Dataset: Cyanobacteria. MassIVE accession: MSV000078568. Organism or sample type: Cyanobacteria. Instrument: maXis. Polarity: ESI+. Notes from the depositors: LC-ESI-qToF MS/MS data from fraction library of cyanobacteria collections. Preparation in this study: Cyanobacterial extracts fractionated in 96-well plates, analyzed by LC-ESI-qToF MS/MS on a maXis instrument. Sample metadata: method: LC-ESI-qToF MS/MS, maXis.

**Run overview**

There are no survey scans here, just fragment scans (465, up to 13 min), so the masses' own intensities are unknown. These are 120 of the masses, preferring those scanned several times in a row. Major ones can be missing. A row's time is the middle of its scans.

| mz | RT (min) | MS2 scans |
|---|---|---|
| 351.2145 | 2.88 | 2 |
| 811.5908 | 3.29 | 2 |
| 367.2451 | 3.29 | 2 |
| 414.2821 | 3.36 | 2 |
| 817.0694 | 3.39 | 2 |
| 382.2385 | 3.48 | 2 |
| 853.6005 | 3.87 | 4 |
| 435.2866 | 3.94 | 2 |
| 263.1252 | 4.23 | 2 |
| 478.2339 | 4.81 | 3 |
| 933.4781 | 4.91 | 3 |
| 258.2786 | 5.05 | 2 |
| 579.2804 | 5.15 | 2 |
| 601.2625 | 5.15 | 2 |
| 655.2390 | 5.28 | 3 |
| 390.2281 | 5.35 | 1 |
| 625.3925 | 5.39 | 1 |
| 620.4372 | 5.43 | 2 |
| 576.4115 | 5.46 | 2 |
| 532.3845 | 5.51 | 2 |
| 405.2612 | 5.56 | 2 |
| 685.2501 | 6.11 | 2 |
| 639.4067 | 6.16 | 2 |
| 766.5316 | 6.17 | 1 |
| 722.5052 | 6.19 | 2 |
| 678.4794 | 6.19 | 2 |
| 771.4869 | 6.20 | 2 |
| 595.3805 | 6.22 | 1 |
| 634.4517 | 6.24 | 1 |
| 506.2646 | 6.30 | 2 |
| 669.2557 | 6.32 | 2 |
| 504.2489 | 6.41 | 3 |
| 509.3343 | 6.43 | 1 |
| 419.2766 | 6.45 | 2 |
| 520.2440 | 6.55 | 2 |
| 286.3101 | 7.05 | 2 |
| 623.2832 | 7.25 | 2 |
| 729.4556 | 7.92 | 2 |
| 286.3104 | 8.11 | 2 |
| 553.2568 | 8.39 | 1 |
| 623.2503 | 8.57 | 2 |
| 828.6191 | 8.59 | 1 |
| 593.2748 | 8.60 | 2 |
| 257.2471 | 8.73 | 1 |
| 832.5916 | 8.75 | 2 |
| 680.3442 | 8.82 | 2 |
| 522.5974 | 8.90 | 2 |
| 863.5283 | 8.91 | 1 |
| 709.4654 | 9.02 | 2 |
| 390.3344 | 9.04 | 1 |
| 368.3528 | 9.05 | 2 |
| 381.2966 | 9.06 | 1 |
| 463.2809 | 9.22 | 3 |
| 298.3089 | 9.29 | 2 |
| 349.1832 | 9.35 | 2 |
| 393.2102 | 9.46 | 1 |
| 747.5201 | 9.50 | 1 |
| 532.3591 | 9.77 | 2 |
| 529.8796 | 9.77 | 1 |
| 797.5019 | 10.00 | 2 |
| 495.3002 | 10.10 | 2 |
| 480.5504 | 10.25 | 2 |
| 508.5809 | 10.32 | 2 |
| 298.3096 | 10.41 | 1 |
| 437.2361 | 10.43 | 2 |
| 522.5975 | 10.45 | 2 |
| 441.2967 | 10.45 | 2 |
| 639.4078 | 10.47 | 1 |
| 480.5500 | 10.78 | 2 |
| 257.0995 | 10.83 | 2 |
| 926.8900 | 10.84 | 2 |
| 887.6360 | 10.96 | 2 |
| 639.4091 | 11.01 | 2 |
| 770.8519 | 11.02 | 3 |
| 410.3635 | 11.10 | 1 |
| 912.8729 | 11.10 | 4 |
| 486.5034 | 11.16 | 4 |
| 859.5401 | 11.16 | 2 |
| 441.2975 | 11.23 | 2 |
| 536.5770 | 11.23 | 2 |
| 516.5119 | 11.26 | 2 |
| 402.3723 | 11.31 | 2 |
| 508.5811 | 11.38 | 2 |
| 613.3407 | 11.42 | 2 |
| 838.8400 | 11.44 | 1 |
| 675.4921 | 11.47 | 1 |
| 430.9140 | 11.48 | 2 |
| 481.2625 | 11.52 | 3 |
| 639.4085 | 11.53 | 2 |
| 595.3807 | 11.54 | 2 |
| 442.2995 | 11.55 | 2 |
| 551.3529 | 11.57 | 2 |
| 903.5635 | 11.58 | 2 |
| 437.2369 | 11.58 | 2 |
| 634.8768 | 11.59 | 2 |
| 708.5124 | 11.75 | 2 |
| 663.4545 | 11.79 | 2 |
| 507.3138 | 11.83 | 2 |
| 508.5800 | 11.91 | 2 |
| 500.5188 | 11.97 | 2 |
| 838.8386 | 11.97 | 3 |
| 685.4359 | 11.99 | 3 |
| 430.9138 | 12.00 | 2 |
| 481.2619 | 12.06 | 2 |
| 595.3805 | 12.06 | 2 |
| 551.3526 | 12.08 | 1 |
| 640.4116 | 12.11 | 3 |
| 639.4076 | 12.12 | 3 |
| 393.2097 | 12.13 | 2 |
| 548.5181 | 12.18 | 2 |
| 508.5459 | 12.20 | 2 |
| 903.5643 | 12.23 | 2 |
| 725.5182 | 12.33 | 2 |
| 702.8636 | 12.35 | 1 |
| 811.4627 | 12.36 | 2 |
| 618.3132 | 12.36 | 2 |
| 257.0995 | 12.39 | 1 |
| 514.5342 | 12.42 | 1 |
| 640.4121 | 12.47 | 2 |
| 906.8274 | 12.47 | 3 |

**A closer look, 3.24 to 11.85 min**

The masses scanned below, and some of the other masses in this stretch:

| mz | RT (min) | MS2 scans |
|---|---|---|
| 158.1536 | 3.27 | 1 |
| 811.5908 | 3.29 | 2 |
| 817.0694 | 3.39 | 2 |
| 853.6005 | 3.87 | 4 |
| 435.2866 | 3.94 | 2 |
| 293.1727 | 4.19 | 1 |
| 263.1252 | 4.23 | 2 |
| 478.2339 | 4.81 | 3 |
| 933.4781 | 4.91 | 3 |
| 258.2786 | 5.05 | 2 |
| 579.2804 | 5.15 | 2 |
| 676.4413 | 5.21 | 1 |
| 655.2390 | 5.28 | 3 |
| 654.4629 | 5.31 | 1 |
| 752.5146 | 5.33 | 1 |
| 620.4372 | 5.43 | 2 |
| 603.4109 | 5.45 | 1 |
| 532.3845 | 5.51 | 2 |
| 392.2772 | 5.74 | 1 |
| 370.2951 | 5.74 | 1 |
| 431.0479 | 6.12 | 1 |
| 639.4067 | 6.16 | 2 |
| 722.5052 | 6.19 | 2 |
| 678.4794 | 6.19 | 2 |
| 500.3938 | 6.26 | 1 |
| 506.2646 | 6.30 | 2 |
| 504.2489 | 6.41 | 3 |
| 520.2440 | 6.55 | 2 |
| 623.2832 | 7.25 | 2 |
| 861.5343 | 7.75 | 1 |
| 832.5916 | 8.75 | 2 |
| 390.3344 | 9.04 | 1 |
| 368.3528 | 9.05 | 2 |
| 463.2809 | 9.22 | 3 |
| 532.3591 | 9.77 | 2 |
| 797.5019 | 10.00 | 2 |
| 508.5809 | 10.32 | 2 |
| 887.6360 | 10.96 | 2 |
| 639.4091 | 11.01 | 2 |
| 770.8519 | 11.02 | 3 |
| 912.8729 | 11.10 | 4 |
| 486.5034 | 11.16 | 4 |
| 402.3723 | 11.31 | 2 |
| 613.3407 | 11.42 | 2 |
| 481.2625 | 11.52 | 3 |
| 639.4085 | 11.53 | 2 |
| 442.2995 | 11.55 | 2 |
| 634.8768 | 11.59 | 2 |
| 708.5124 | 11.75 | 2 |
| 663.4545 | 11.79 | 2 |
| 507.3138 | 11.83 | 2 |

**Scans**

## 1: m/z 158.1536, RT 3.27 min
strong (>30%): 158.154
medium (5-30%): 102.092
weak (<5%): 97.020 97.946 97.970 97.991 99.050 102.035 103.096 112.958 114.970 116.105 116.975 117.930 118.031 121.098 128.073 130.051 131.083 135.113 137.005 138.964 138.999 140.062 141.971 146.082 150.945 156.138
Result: Tentative composition C9H20NO+.

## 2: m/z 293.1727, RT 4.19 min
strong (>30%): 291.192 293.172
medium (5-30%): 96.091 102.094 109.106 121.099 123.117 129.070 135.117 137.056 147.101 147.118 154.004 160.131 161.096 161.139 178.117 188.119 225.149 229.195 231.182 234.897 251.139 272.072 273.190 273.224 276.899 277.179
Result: Tentative composition C17H25O4+. A better scan would help confirm this.

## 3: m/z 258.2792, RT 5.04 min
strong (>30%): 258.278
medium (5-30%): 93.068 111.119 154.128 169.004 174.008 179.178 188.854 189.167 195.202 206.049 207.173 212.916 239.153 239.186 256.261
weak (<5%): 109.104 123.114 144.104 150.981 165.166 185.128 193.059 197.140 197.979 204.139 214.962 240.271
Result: Tentative composition C16H36NO+.

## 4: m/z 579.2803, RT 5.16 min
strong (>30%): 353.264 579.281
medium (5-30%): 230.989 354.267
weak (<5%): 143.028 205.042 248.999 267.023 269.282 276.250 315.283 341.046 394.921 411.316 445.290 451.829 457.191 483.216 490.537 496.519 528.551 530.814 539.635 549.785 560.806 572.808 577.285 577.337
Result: Likely the lipid SQMG 16:0 (C25H48O11S, [M+Na]+).

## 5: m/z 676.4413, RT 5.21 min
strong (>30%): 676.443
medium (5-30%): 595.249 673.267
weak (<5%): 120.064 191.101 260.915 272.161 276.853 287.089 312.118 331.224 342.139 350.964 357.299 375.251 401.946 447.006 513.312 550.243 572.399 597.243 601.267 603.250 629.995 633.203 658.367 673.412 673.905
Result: Tentative composition C37H59N5NaO5+. Another ion of the same compound would help confirm this.

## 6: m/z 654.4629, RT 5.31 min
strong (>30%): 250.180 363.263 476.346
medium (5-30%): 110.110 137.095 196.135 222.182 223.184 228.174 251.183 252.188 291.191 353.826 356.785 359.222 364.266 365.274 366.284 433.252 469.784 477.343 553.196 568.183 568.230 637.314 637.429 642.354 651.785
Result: [M+H]+ of C37H59N5O5; probably dragonamide A, C#CCCCCC(C)C(=O)N(C)C(C(=O)N(C)C(C(=O)N(C)C(C(=O)N(C)C(Cc1ccccc1)C(N)=O)C(C)C)C(C)C)C(C)C or a near isomer.
Assigned peaks: m/z 196.135 C11H18NO2+ | m/z 222.182 C9H24N3O3+ | m/z 228.174 C16H22N+ | m/z 250.180 C15H24NO2+ | m/z 291.191 C13H27N2O5+ | m/z 364.266 C25H34NO+ | m/z 476.346 C27H46N3O4+ | m/z 637.429 C37H57N4O5+ loss of NH3

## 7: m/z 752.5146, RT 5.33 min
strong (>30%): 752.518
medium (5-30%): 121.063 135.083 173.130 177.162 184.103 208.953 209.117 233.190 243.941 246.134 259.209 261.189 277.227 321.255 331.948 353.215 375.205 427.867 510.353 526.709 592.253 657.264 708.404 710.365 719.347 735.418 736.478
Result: Tentative composition C44H72NaO8+. What was isolated is the M+1 isotope of that ion.

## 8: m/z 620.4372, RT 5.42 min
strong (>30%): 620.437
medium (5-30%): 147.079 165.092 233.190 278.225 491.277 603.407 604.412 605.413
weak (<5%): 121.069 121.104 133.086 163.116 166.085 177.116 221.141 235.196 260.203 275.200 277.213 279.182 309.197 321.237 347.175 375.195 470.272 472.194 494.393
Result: Tentative composition C32H62NO10+.
Assigned peaks: m/z 133.086 C6H13O3+ | m/z 147.079 C10H11O+ | m/z 165.092 C10H13O2+ | m/z 166.085 C9H12NO2+ | m/z 233.190 C16H25O+ | m/z 260.203 C17H26NO+ | m/z 275.200 C18H27O2+ | m/z 277.213 C18H29O2+ | m/z 279.182 C13H27O6+ | m/z 603.407 C32H59O10+ loss of NH3 | m/z 620.437 precursor

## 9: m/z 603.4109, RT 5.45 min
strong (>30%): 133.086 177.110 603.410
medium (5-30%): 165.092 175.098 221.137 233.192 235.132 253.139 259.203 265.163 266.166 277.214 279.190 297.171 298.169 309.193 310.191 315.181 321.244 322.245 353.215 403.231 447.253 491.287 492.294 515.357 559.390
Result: Tentative composition C32H59O10+.
Assigned peaks: m/z 133.086 C6H13O3+ | m/z 165.092 C10H13O2+ | m/z 175.098 C8H15O4+ | m/z 177.110 C8H17O4+ | m/z 221.137 C10H21O5+ | m/z 233.192 C16H25O+ | m/z 235.132 C14H19O3+ | m/z 259.203 C18H27O+ | m/z 265.163 C12H25O6+ | m/z 277.214 C18H29O2+ | m/z 297.171 C16H25O5+ | m/z 309.193 C14H29O7+ | m/z 315.181 C16H27O6+ | m/z 321.244 C20H33O3+ | m/z 353.215 C16H33O8+ | m/z 403.231 C20H35O8+ | m/z 447.253 C22H39O9+ | m/z 491.287 C24H43O10+ | m/z 515.357 C28H51O8+ loss of C4H8O2 | m/z 559.390 C30H55O9+ loss of C2H4O | m/z 603.410 precursor
Structure candidates for C32H58O10 [M+H]+, most likely first: Igepal CA, CC(C)(C)CC(C)(C)c1ccc(OCCOCCOCCOCCOCCOCCOCCOCCOCCO)cc1: 13% | CCCCCCCCc1ccc(OCCOCCOCCOCCOCCOCCOCCOCCOCCO)cc1: 8% | CC(C)CCCCCc1ccc(OCCOCCOCCOCCOCCOCCOCCOCCOCCO)cc1: 4% | not listed: 75%

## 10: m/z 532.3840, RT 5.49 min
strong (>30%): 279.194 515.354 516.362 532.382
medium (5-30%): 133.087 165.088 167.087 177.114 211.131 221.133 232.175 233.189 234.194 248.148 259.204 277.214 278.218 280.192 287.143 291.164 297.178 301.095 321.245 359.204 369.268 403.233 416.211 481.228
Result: Tentatively CC(C)(C)CC(C)(C)c1ccc(OCCOCCOCCOCCOCCOCCOCCO)cc1 (C28H50O8, [M+NH4]+). A better scan would help confirm this.
Assigned peaks: m/z 167.087 C13H11+ | m/z 211.131 C12H19O3+ | m/z 221.133 C17H17+ | m/z 233.189 C16H25O+ | m/z 248.148 C11H22NO5+ | m/z 259.204 C18H27O+ | m/z 277.214 C18H29O2+ | m/z 279.194 C17H27O3+ | m/z 280.192 C16H26NO3+ | m/z 359.204 C18H31O7+ | m/z 403.233 C20H35O8+ | m/z 515.354 C28H51O8+ loss of NH3 | m/z 532.382 precursor
Structure candidates for C28H50O8 [M+NH4]+, most likely first: CC(C)(C)CC(C)(C)c1ccc(OCCOCCOCCOCCOCCOCCOCCO)cc1: 64% | CCCCCC(C)(C)c1ccc(OCCOCCOCCOCCOCCOCCOCCO)cc1: 3% | not listed: 33%

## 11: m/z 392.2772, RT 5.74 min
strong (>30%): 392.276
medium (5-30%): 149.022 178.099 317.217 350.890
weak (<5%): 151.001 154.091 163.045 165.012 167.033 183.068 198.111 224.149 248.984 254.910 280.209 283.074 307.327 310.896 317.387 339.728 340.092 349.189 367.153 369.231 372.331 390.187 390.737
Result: Tentative composition C21H39NNaO4+. Another ion of the same compound would help confirm this.

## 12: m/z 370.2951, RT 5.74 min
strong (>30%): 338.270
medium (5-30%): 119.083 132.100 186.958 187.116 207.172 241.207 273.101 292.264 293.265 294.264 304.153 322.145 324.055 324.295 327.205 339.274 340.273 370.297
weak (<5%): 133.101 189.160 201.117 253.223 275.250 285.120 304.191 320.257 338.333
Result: Tentative composition C21H40NO4+.
Assigned peaks: m/z 132.100 C6H14NO2+ | m/z 133.101 C10H13+ | m/z 207.172 C14H23O+ | m/z 292.264 C19H34NO+ loss of C2H6O3 | m/z 320.257 C20H34NO2+ | m/z 338.270 C20H36NO3+ loss of CH4O | m/z 370.297 precursor

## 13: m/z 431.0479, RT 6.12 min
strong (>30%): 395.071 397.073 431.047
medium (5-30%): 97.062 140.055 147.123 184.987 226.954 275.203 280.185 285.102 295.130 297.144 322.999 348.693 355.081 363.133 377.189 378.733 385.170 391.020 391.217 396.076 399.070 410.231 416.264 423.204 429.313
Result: Tentative composition C17H23Cl3N2NaOS+. Another ion of the same compound would help confirm this.

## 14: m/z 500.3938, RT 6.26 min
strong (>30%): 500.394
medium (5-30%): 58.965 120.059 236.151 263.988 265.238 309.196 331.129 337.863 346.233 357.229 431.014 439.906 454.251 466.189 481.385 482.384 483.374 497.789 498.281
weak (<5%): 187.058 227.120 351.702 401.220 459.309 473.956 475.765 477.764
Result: Tentative composition C28H54NO6+. A better scan would help confirm this.

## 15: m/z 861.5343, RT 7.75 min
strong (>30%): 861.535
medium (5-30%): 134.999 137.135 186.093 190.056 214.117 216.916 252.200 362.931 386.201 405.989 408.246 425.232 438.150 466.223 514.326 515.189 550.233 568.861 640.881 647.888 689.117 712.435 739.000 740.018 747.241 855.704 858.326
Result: Tentative composition C50H79NaO8P+. Another ion of the same compound would help confirm this.

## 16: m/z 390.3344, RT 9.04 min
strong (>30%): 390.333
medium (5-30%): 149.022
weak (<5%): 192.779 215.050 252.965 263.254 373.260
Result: Tentative composition C23H45NNaO2+. Another ion of the same compound would help confirm this.

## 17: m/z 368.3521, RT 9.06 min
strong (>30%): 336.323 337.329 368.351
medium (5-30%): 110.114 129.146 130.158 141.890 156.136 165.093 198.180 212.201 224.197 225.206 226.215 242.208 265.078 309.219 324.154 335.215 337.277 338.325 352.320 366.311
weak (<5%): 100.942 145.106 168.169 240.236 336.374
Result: Tentative composition C23H46NO2+.
Assigned peaks: m/z 130.158 C8H20N+ | m/z 212.201 C13H26NO+ | m/z 226.215 C14H28NO+ | m/z 336.323 C22H42NO+ loss of CH4O | m/z 352.320 C22H42NO2+ loss of CH4 | m/z 368.351 precursor

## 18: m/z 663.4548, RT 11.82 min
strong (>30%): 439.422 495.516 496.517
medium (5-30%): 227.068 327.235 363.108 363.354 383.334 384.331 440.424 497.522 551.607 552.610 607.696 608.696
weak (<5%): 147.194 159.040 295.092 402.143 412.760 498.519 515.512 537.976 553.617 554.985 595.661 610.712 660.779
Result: The ion is C42H64O4P+. A better scan would help confirm this. Much of the strong signal is not assigned to this ion.

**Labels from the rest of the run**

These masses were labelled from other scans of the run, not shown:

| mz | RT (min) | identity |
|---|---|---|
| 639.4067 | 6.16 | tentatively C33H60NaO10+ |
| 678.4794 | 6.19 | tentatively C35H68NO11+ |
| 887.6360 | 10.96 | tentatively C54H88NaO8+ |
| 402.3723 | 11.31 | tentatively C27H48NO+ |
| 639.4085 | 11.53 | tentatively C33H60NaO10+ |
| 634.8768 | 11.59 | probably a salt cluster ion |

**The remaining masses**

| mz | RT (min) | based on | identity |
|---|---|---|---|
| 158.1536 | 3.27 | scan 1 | tentatively C9H20NO+ |
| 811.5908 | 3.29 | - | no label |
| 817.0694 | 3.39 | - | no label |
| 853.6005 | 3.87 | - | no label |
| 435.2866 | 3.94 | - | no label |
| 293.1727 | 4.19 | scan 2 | tentatively C17H25O4+ |
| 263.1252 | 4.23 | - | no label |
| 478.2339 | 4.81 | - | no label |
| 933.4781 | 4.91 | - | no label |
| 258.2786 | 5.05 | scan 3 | tentatively C16H36NO+ |
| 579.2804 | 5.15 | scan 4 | likely SQMG 16:0, C25H48O11S [M+Na]+ |
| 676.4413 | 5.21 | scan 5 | tentatively C37H59N5NaO5+ |
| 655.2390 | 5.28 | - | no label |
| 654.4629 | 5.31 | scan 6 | likely dragonamide A or an isomer, C37H59N5O5 [M+H]+ |
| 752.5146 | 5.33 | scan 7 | perhaps an isotope peak of C44H72NaO8+ |
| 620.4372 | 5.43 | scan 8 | tentatively C32H62NO10+ |
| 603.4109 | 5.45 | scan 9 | tentatively C32H59O10+ |
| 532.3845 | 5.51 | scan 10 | tentatively CC(C)(C)CC(C)(C)c1ccc(OCCOCCOCCOCCOCCOCCOCCO)cc1, C28H50O8 [M+NH4]+, usually a lab contaminant |
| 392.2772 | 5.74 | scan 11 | tentatively C21H39NNaO4+ |
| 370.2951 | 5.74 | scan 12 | tentatively C21H40NO4+ |
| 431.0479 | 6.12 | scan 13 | tentatively C17H23Cl3N2NaOS+ |
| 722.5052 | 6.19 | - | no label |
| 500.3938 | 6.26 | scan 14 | tentatively C28H54NO6+ |
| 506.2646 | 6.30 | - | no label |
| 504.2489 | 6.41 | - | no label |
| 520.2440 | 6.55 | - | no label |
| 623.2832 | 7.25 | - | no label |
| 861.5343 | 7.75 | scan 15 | tentatively C50H79NaO8P+ |
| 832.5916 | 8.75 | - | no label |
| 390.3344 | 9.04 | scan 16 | tentatively C23H45NNaO2+ |
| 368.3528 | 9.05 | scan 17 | tentatively C23H46NO2+ |
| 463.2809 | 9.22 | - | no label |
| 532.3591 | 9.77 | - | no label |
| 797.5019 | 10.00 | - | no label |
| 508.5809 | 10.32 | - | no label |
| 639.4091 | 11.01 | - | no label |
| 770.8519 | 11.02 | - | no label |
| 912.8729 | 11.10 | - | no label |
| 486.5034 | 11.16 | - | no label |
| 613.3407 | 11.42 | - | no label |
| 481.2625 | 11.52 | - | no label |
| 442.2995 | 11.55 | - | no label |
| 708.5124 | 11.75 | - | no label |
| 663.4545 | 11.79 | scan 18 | probably C42H64O4P+ (the spectrum may be mixed) |
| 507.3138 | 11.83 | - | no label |